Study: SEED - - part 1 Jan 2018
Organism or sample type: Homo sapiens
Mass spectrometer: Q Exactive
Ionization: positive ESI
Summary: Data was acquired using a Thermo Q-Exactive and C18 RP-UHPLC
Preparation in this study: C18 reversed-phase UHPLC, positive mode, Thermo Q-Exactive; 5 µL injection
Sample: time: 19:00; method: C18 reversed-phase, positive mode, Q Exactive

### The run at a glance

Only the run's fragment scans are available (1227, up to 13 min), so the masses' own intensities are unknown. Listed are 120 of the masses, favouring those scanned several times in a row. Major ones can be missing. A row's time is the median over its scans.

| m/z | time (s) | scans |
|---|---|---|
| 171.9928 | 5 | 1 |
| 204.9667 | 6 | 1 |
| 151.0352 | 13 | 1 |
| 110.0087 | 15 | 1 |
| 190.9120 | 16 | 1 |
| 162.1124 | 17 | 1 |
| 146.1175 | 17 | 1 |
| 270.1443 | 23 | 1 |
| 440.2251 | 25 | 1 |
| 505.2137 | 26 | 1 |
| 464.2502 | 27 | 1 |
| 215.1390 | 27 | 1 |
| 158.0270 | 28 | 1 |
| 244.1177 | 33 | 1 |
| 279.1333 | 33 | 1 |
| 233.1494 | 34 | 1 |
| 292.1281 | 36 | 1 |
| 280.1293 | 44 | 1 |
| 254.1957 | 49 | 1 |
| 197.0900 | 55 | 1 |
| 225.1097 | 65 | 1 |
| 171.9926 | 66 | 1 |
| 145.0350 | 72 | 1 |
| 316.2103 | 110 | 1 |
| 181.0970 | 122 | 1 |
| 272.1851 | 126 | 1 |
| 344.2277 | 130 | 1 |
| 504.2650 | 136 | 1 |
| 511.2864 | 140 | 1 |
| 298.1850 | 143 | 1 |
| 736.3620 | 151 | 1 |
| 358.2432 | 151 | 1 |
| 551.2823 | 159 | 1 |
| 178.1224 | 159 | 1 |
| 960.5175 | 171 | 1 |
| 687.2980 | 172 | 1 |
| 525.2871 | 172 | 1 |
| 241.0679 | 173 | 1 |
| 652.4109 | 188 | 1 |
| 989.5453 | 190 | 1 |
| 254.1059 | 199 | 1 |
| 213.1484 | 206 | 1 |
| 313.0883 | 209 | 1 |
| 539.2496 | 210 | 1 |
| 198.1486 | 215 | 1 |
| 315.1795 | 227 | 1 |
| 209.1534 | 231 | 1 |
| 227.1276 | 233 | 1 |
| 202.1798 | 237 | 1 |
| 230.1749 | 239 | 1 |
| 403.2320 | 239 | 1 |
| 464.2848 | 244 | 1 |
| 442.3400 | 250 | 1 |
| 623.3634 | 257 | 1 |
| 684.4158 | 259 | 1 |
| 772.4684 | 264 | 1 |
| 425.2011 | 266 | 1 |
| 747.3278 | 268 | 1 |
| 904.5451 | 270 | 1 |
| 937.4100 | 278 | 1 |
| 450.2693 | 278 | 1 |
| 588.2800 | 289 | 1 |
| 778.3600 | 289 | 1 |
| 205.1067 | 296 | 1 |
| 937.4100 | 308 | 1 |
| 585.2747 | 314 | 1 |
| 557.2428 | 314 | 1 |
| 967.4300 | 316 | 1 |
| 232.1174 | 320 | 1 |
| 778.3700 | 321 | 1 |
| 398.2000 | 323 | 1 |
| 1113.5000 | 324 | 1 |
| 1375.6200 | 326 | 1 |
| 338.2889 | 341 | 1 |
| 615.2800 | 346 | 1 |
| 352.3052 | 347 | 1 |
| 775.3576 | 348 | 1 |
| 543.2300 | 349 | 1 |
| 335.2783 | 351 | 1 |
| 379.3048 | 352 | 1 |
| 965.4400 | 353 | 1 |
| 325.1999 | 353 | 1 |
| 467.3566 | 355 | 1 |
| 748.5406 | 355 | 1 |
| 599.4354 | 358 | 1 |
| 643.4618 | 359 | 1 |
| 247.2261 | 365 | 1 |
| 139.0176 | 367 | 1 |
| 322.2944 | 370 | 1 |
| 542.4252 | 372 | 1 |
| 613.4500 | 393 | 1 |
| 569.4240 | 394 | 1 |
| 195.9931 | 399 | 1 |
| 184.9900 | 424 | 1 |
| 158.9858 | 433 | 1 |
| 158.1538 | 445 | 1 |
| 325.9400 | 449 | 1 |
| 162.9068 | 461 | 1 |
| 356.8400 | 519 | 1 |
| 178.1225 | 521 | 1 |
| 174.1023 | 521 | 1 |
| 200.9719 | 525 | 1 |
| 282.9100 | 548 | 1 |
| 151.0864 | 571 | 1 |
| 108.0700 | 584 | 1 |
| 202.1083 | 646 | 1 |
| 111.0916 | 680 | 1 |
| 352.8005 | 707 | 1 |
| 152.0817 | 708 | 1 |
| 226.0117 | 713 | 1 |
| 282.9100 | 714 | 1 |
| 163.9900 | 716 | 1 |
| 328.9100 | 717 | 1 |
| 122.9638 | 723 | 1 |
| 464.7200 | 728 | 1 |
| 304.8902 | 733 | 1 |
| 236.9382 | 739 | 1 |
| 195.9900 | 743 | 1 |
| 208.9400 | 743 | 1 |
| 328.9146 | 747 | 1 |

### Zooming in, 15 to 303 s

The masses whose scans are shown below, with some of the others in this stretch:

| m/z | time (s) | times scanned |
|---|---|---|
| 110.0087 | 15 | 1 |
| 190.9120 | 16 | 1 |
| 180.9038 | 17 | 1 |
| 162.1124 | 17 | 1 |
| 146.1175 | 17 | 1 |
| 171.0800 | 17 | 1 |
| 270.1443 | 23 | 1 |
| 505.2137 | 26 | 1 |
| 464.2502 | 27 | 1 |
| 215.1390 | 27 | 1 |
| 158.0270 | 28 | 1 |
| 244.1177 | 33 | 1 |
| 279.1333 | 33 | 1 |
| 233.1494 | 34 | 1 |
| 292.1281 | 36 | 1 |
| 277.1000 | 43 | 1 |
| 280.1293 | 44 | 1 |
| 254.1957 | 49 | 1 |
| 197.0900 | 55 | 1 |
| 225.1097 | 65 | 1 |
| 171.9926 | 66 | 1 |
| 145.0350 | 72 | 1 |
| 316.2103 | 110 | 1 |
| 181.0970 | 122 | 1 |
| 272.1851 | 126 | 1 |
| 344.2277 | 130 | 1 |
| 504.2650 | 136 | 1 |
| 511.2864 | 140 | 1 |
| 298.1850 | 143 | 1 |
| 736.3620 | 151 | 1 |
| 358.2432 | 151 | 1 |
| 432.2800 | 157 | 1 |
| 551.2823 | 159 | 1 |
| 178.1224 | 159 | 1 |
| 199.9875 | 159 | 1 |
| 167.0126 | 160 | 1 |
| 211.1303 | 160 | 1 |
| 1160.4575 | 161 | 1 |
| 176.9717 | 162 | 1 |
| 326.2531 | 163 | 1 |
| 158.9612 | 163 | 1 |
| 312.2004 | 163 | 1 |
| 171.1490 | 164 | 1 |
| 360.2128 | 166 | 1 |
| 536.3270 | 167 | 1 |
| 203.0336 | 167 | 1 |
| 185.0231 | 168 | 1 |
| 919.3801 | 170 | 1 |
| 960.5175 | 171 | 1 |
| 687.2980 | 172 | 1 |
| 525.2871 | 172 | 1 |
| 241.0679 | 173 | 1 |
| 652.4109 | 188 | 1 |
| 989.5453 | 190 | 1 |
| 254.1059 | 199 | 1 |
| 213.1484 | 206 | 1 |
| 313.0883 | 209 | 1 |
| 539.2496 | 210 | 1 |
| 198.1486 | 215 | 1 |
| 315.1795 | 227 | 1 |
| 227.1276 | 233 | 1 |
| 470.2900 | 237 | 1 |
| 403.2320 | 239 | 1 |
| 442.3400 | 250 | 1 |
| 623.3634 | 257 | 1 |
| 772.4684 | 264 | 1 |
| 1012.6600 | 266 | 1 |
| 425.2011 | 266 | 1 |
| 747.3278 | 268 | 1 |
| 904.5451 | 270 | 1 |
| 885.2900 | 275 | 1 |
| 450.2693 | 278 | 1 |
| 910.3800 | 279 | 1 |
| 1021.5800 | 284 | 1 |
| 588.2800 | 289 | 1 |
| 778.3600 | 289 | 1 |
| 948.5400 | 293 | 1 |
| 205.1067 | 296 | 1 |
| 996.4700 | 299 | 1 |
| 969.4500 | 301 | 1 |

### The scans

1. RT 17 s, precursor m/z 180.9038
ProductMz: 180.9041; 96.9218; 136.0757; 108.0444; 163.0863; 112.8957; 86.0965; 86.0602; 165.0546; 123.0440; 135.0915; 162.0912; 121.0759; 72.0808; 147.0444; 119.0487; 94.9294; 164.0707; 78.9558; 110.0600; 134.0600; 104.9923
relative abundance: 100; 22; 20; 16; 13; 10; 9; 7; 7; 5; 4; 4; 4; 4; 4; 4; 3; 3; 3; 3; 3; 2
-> Unassigned.

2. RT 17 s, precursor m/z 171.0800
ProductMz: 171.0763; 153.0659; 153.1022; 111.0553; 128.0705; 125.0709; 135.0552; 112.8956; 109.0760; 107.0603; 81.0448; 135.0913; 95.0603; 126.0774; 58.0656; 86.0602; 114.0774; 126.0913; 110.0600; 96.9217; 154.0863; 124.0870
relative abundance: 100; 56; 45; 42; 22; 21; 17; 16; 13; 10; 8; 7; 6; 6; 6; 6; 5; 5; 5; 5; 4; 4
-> No annotation.

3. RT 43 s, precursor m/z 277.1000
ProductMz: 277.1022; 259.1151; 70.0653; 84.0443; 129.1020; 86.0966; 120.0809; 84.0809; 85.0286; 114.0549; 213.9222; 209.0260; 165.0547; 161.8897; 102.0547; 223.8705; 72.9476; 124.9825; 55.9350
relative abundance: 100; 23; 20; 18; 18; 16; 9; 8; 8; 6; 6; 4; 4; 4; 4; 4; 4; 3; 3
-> Small ions: 120.0809 C8H10N+, 114.0549 C5H8NO2+, 102.0547 C4H8NO2+, 86.0966 C5H12N+, 85.0286 C4H5O2+, 84.0809 C5H10N+, 84.0443 C4H6NO+, 70.0653 C4H8N+.

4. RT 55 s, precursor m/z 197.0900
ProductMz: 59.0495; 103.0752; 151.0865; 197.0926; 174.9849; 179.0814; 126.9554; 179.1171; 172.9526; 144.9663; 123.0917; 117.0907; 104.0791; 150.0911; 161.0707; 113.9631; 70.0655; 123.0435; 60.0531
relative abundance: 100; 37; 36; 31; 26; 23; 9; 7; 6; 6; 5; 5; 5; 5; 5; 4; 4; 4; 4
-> Ion C9H13N2O3+, likely [M+H]+ of C9H12N2O3; structure open. Estimated probability 0.74.
Fragment ions: 59.0495: C3H7O+ | 70.0655: C4H8N+ | 103.0752: C5H11O2+ (C4H2N2O lost) | 123.0435: C7H7O2+ (C2H6N2O lost) | 123.0917: C7H11N2+ (C2H2O3 lost) | 151.0865: C8H11N2O+ (CH2O2 lost) | 161.0707: C9H9N2O+ (2 H2O lost) | 179.0814: C9H11N2O2+ (H2O lost) | 197.0926: precursor

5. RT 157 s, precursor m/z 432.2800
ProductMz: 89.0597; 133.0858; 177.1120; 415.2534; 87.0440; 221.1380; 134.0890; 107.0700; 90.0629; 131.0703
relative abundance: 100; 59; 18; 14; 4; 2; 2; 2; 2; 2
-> Likely Nonaethylene glycol, OCCOCCOCCOCCOCCOCCOCCOCCOCCO (C18H38O10, [M+NH4]+). Estimated probability 0.88.
Fragment ions: 87.0440: C4H7O2+ | 89.0597: C4H9O2+ (piece *CCOCCO) | 133.0858: C6H13O3+ (piece *CCOCCOCCO) | 177.1120: C8H17O4+ (piece *CCOCCOCCOCCO) | 415.2534: C18H39O10+ (NH3 lost)
Structure candidates for C18H38O10 [M+NH4]+, most likely first: Nonaethylene glycol, OCCOCCOCCOCCOCCOCCOCCOCCOCCO: 88% | not listed: 12%

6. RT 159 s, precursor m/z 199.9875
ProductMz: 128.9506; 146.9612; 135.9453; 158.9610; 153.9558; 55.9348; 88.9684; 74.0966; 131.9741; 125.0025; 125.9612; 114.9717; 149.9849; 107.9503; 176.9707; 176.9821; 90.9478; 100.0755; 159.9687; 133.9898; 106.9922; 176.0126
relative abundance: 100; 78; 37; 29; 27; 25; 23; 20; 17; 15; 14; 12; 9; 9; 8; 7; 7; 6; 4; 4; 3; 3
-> Likely inorganic or metal-containing ion. Estimated probability 0.80.

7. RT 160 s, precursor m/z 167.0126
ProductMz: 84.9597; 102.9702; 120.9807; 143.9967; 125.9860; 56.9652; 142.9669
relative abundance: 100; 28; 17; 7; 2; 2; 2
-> Likely inorganic or metal-containing ion. Estimated probability 0.80.

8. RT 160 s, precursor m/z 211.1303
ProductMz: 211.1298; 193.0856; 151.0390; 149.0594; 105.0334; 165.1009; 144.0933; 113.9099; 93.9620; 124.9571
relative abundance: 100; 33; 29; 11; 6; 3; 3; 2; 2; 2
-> The ion is C10H20NaO3+. This ion alone may not settle the call.

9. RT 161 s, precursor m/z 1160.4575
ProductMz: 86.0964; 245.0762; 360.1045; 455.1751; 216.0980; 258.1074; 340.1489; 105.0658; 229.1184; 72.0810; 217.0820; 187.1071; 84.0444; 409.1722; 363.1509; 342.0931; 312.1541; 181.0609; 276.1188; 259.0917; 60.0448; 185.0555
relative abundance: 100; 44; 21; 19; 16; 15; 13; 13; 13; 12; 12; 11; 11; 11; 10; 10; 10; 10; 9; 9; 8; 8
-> Small ions: 105.0658 C3H9N2O2+, 86.0964 C5H12N+, 84.0444 C4H6NO+, 72.0810 C4H10N+, 60.0448 C2H6NO+.

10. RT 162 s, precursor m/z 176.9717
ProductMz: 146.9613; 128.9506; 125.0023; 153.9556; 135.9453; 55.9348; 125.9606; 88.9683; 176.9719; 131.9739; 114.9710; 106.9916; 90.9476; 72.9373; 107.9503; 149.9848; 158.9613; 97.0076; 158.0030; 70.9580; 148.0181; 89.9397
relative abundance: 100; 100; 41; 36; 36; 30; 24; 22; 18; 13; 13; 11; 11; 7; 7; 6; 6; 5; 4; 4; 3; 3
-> Likely inorganic or metal-containing ion. Estimated probability 0.80.

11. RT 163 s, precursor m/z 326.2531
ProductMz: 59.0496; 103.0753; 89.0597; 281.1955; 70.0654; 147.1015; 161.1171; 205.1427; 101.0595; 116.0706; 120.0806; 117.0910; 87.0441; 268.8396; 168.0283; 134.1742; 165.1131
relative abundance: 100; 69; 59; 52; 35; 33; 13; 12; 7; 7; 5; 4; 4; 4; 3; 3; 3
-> Best ion formula, uncertain: C15H36NO6+. Estimated probability 0.62.
Fragment ions: 59.0496: C3H7O+ | 89.0597: C4H9O2+ | 101.0595: C5H9O2+ | 103.0753: C5H11O2+ | 117.0910: C6H13O2+ | 147.1015: C7H15O3+ | 161.1171: C8H17O3+ | 281.1955: C13H29O6+ (C2H7N lost)

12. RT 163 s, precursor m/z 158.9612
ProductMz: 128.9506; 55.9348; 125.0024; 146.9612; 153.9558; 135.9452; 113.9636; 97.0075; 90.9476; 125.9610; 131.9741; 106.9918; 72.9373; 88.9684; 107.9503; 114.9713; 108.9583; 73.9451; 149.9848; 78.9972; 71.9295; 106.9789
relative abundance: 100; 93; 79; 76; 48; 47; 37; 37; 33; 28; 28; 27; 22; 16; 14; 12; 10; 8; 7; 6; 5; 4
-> Likely inorganic or metal-containing ion. Estimated probability 0.80.

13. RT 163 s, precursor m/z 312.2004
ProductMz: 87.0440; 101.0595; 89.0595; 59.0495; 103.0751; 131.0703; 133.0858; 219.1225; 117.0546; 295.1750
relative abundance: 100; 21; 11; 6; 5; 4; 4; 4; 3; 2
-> Best ion formula, uncertain: C13H30NO7+. Estimated probability 0.66.
Fragment ions: 59.0495: C3H7O+ | 87.0440: C4H7O2+ | 89.0595: C4H9O2+ | 101.0595: C5H9O2+ | 103.0751: C5H11O2+
Structure candidates for C13H26O7 [M+NH4]+, most likely first: COCCOCCOCCOCCOCCC(=O)OC: 7% | COCCOCCOCCOCCOCCOC(C)=O: 7% | not listed: 86%

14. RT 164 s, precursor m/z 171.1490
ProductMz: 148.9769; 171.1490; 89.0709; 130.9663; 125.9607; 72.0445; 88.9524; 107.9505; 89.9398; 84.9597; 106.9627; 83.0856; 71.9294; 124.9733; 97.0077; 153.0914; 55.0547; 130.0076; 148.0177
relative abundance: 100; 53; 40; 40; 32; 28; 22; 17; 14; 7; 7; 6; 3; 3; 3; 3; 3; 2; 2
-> Best ion formula, uncertain: C9H19N2O+. Much of the strong signal is not assigned to this ion.

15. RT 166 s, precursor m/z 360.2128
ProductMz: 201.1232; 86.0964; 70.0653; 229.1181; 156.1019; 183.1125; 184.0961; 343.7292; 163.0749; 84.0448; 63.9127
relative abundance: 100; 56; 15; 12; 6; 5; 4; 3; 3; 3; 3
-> Ion C16H30N3O6+, likely [M+H]+ of C16H29N3O6; structure open. Estimated probability 0.97.
Fragment ions: 70.0653: C4H8N+ | 86.0964: C5H12N+ | 156.1019: C8H14NO2+ | 183.1125: C9H15N2O2+ | 184.0961: C9H14NO3+ | 201.1232: C9H17N2O3+ | 229.1181: C10H17N2O4+
Structure candidates for C16H29N3O6 [M+H]+, most likely first: Asp-Ile-Ile, CCC(C)C(NC(=O)C(NC(=O)C(N)CC(=O)O)C(C)CC)C(=O)O: 11% | Asp-Leu-Ile, CCC(C)C(NC(=O)C(CC(C)C)NC(=O)C(N)CC(=O)O)C(=O)O: 8% | Asp-Leu-Leu, CC(C)CC(NC(=O)C(CC(C)C)NC(=O)C(N)CC(=O)O)C(=O)O: 7% | Asp-Ile-Leu, CCC(C)C(NC(=O)C(N)CC(=O)O)C(=O)NC(CC(C)C)C(=O)O: 7% | not listed: 67%

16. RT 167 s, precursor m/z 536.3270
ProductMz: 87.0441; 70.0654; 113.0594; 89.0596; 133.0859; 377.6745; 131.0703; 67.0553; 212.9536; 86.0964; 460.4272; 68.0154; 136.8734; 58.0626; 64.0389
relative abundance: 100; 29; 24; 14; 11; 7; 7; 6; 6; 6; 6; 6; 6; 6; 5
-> Best ion formula, uncertain: C22H50NO13+. Estimated probability 0.84.
Fragment ions: 87.0441: C4H7O2+ | 89.0596: C4H9O2+ | 113.0594: C6H9O2+ | 131.0703: C6H11O3+ | 133.0859: C6H13O3+

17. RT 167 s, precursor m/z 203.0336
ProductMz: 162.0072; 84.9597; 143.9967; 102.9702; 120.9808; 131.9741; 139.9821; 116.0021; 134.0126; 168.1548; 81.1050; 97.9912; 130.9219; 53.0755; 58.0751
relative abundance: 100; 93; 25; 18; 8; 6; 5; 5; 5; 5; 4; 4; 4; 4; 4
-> Likely calcium adduct ion: CaC5H11N2O4+. Estimated probability 0.66.

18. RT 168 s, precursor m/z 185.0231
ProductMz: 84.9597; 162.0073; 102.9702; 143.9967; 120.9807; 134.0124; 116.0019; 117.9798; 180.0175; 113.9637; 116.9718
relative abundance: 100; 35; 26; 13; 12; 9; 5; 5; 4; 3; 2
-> Likely calcium adduct ion: CaC5H9N2O3+. Estimated probability 0.93.

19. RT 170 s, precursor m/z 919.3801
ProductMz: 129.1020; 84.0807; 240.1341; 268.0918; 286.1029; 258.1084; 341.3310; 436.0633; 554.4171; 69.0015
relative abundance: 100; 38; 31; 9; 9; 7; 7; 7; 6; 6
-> Small ions: 129.1020 C6H13N2O+, 84.0807 C5H10N+.

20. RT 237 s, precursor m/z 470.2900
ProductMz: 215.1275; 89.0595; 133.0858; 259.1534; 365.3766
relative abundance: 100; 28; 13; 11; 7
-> Small ions: 133.0858 C6H13O3+, 89.0595 C4H9O2+.

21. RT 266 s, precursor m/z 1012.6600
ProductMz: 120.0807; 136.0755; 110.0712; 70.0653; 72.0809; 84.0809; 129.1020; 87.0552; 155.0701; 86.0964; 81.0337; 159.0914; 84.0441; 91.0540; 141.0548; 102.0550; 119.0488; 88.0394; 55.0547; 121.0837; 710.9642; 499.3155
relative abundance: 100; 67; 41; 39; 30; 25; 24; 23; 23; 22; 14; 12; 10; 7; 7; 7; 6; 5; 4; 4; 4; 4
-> Small ions: 159.0914 C10H11N2+, 155.0701 C8H11O3+, 141.0548 C7H9O3+, 136.0755 C8H10NO+, 129.1020 C6H13N2O+, 120.0807 C8H10N+, 110.0712 C5H8N3+, 102.0550 C4H8NO2+, 91.0540 C7H7+, 88.0394 C3H6NO2+, 87.0552 C3H7N2O+, 86.0964 C5H12N+, 84.0809 C5H10N+, 84.0441 C4H6NO+, 81.0337 C5H5O+, 72.0809 C4H10N+, 70.0653 C4H8N+.

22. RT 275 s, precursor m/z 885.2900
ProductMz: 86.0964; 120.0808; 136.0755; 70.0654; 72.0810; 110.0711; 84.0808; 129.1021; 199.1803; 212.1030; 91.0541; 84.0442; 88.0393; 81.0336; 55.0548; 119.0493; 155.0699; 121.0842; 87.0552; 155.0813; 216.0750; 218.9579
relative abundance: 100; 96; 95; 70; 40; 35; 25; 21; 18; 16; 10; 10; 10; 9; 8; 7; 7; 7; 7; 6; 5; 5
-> Small ions: 155.0813 C7H11N2O2+, 155.0699 C8H11O3+, 136.0755 C8H10NO+, 129.1021 C6H13N2O+, 120.0808 C8H10N+, 110.0711 C5H8N3+, 91.0541 C7H7+, 88.0393 C3H6NO2+, 87.0552 C3H7N2O+, 86.0964 C5H12N+, 84.0808 C5H10N+, 84.0442 C4H6NO+, 81.0336 C5H5O+, 72.0810 C4H10N+, 70.0654 C4H8N+, 55.0548 C4H7+.

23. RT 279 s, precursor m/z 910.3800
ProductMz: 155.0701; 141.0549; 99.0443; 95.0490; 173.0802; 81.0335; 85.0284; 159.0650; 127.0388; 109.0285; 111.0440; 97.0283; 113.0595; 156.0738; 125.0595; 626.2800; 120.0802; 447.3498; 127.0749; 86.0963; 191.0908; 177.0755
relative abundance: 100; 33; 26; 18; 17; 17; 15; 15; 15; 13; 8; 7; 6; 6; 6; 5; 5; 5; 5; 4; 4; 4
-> Small ions: 159.0650 C7H11O4+, 155.0701 C8H11O3+, 141.0549 C7H9O3+, 127.0388 C6H7O3+, 125.0595 C7H9O2+, 113.0595 C6H9O2+, 111.0440 C6H7O2+, 109.0285 C6H5O2+, 99.0443 C5H7O2+, 97.0283 C5H5O2+, 95.0490 C6H7O+, 85.0284 C4H5O2+, 81.0335 C5H5O+.

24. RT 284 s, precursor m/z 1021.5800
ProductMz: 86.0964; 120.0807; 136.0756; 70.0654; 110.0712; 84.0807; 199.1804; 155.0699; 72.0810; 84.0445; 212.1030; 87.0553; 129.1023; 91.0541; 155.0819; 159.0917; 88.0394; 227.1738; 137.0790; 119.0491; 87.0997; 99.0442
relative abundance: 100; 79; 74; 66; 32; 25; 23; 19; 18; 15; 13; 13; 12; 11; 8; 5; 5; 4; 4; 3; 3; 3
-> Small ions: 159.0917 C10H11N2+, 155.0819 C7H11N2O2+, 155.0699 C8H11O3+, 136.0756 C8H10NO+, 129.1023 C6H13N2O+, 120.0807 C8H10N+, 110.0712 C5H8N3+, 91.0541 C7H7+, 87.0553 C3H7N2O+, 86.0964 C5H12N+, 84.0807 C5H10N+, 84.0445 C4H6NO+, 72.0810 C4H10N+, 70.0654 C4H8N+.

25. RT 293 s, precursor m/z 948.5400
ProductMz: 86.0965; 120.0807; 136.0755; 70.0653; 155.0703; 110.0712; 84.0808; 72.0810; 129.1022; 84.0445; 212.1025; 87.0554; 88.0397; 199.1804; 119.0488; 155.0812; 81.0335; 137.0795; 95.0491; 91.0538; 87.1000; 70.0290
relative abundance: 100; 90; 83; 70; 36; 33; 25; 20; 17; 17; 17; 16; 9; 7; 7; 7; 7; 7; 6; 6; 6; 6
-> Small ions: 155.0812 C7H11N2O2+, 155.0703 C8H11O3+, 136.0755 C8H10NO+, 129.1022 C6H13N2O+, 120.0807 C8H10N+, 110.0712 C5H8N3+, 95.0491 C6H7O+, 91.0538 C7H7+, 88.0397 C3H6NO2+, 87.0554 C3H7N2O+, 86.0965 C5H12N+, 84.0808 C5H10N+, 84.0445 C4H6NO+, 81.0335 C5H5O+, 72.0810 C4H10N+, 70.0653 C4H8N+, 70.0290 C3H4NO+.

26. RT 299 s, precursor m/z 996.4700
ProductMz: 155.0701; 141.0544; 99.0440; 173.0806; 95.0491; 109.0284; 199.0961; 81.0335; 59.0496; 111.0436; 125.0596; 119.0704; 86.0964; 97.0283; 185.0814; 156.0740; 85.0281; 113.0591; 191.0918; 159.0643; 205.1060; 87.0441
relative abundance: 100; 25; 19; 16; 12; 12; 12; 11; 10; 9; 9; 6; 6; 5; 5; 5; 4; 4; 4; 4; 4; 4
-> Small ions: 155.0701 C8H11O3+, 141.0544 C7H9O3+, 125.0596 C7H9O2+, 119.0704 C5H11O3+, 111.0436 C6H7O2+, 109.0284 C6H5O2+, 99.0440 C5H7O2+, 95.0491 C6H7O+, 86.0964 C5H12N+, 81.0335 C5H5O+, 59.0496 C3H7O+.

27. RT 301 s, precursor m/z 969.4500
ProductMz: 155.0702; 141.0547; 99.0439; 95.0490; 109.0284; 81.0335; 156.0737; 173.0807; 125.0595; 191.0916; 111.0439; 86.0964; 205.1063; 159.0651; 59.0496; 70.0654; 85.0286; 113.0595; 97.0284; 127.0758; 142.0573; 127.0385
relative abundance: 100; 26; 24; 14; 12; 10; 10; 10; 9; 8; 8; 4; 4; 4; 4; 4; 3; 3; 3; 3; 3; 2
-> Small ions: 155.0702 C8H11O3+, 141.0547 C7H9O3+, 125.0595 C7H9O2+, 111.0439 C6H7O2+, 109.0284 C6H5O2+, 99.0439 C5H7O2+, 95.0490 C6H7O+, 81.0335 C5H5O+.

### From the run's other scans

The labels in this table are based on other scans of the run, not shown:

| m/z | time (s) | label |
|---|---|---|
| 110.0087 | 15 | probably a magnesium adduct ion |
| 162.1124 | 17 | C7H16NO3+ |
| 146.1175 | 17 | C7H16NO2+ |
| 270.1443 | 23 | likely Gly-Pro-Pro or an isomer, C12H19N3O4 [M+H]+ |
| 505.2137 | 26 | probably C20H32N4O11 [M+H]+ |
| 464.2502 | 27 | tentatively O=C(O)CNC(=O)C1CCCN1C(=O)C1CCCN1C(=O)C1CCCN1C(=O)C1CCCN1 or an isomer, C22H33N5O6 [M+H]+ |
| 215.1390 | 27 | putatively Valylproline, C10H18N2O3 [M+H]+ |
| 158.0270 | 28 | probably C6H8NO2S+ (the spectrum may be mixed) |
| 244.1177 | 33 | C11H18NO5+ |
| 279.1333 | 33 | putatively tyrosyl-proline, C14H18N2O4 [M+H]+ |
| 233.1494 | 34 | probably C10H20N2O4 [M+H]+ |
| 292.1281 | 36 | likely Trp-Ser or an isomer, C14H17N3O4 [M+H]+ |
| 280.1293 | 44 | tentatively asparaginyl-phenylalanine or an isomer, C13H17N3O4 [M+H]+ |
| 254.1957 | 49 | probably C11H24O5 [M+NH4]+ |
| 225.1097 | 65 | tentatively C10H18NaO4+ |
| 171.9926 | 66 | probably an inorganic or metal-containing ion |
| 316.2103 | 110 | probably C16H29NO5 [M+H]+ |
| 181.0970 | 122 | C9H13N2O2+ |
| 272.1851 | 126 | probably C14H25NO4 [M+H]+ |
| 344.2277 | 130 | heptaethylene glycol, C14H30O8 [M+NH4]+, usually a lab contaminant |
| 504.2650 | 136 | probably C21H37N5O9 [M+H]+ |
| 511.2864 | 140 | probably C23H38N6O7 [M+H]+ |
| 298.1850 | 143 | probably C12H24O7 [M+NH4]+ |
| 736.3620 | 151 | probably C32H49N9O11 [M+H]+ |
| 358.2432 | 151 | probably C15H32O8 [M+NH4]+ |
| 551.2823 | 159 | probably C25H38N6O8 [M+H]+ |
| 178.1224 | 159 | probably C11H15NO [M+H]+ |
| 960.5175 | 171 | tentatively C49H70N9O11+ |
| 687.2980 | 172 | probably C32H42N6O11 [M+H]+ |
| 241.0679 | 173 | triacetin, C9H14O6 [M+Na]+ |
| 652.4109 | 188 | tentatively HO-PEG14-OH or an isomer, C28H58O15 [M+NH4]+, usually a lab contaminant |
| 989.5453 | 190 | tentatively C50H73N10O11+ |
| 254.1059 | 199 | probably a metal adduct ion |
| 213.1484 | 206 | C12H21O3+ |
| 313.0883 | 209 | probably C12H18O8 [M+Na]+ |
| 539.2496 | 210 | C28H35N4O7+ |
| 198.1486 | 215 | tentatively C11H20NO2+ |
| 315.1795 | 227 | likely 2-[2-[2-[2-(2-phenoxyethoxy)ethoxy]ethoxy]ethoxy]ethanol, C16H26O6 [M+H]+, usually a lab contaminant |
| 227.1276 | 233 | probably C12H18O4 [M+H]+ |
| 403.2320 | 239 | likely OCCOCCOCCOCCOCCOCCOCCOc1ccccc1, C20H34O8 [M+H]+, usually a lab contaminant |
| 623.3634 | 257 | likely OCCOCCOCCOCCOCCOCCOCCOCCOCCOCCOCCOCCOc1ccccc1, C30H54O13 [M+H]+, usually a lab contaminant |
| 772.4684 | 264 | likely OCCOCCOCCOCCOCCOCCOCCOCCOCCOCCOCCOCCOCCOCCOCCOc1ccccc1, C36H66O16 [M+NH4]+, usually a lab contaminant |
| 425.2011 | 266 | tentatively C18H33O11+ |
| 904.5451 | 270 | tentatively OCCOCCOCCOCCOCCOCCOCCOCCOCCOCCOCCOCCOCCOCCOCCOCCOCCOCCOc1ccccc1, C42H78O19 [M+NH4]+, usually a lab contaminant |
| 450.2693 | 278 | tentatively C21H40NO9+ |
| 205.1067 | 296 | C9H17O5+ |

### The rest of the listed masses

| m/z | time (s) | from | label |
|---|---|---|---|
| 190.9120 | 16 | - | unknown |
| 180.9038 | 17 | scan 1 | unknown |
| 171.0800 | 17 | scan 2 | unknown |
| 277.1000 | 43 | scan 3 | unknown |
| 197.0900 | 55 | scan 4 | probably C9H12N2O3 [M+H]+ |
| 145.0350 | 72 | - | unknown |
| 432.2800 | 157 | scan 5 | likely Nonaethylene glycol, C18H38O10 [M+NH4]+, usually a lab contaminant |
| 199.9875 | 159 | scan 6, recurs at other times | probably an inorganic or metal-containing ion (perhaps background, or a peak's tail) |
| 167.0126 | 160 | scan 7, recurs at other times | probably an inorganic or metal-containing ion (perhaps background, or a peak's tail) |
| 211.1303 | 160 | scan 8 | probably C10H20NaO3+ |
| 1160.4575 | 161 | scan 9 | unknown |
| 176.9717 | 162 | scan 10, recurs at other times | probably an inorganic or metal-containing ion (perhaps background, or a peak's tail) |
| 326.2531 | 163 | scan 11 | tentatively C15H36NO6+ |
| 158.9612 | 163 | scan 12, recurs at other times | probably an inorganic or metal-containing ion (perhaps background, or a peak's tail) |
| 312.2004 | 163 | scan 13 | tentatively C13H30NO7+ |
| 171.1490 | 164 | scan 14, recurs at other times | tentatively C9H19N2O+ (the spectrum may be mixed) (perhaps background, or a peak's tail) |
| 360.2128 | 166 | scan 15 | probably C16H29N3O6 [M+H]+ |
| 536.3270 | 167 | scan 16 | tentatively C22H50NO13+ |
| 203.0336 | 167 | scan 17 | probably a calcium adduct ion |
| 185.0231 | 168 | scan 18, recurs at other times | probably a calcium adduct ion (perhaps background, or a peak's tail) |
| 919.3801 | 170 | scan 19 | unknown |
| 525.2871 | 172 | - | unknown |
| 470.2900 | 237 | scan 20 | unknown |
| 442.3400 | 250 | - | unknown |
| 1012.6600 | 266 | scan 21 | unknown |
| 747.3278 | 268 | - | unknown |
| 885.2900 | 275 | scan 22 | unknown |
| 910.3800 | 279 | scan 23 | unknown |
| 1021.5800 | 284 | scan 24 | unknown |
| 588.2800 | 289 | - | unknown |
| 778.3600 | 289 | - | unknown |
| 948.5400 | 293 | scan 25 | unknown |
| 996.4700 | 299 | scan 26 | unknown |
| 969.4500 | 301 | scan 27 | unknown |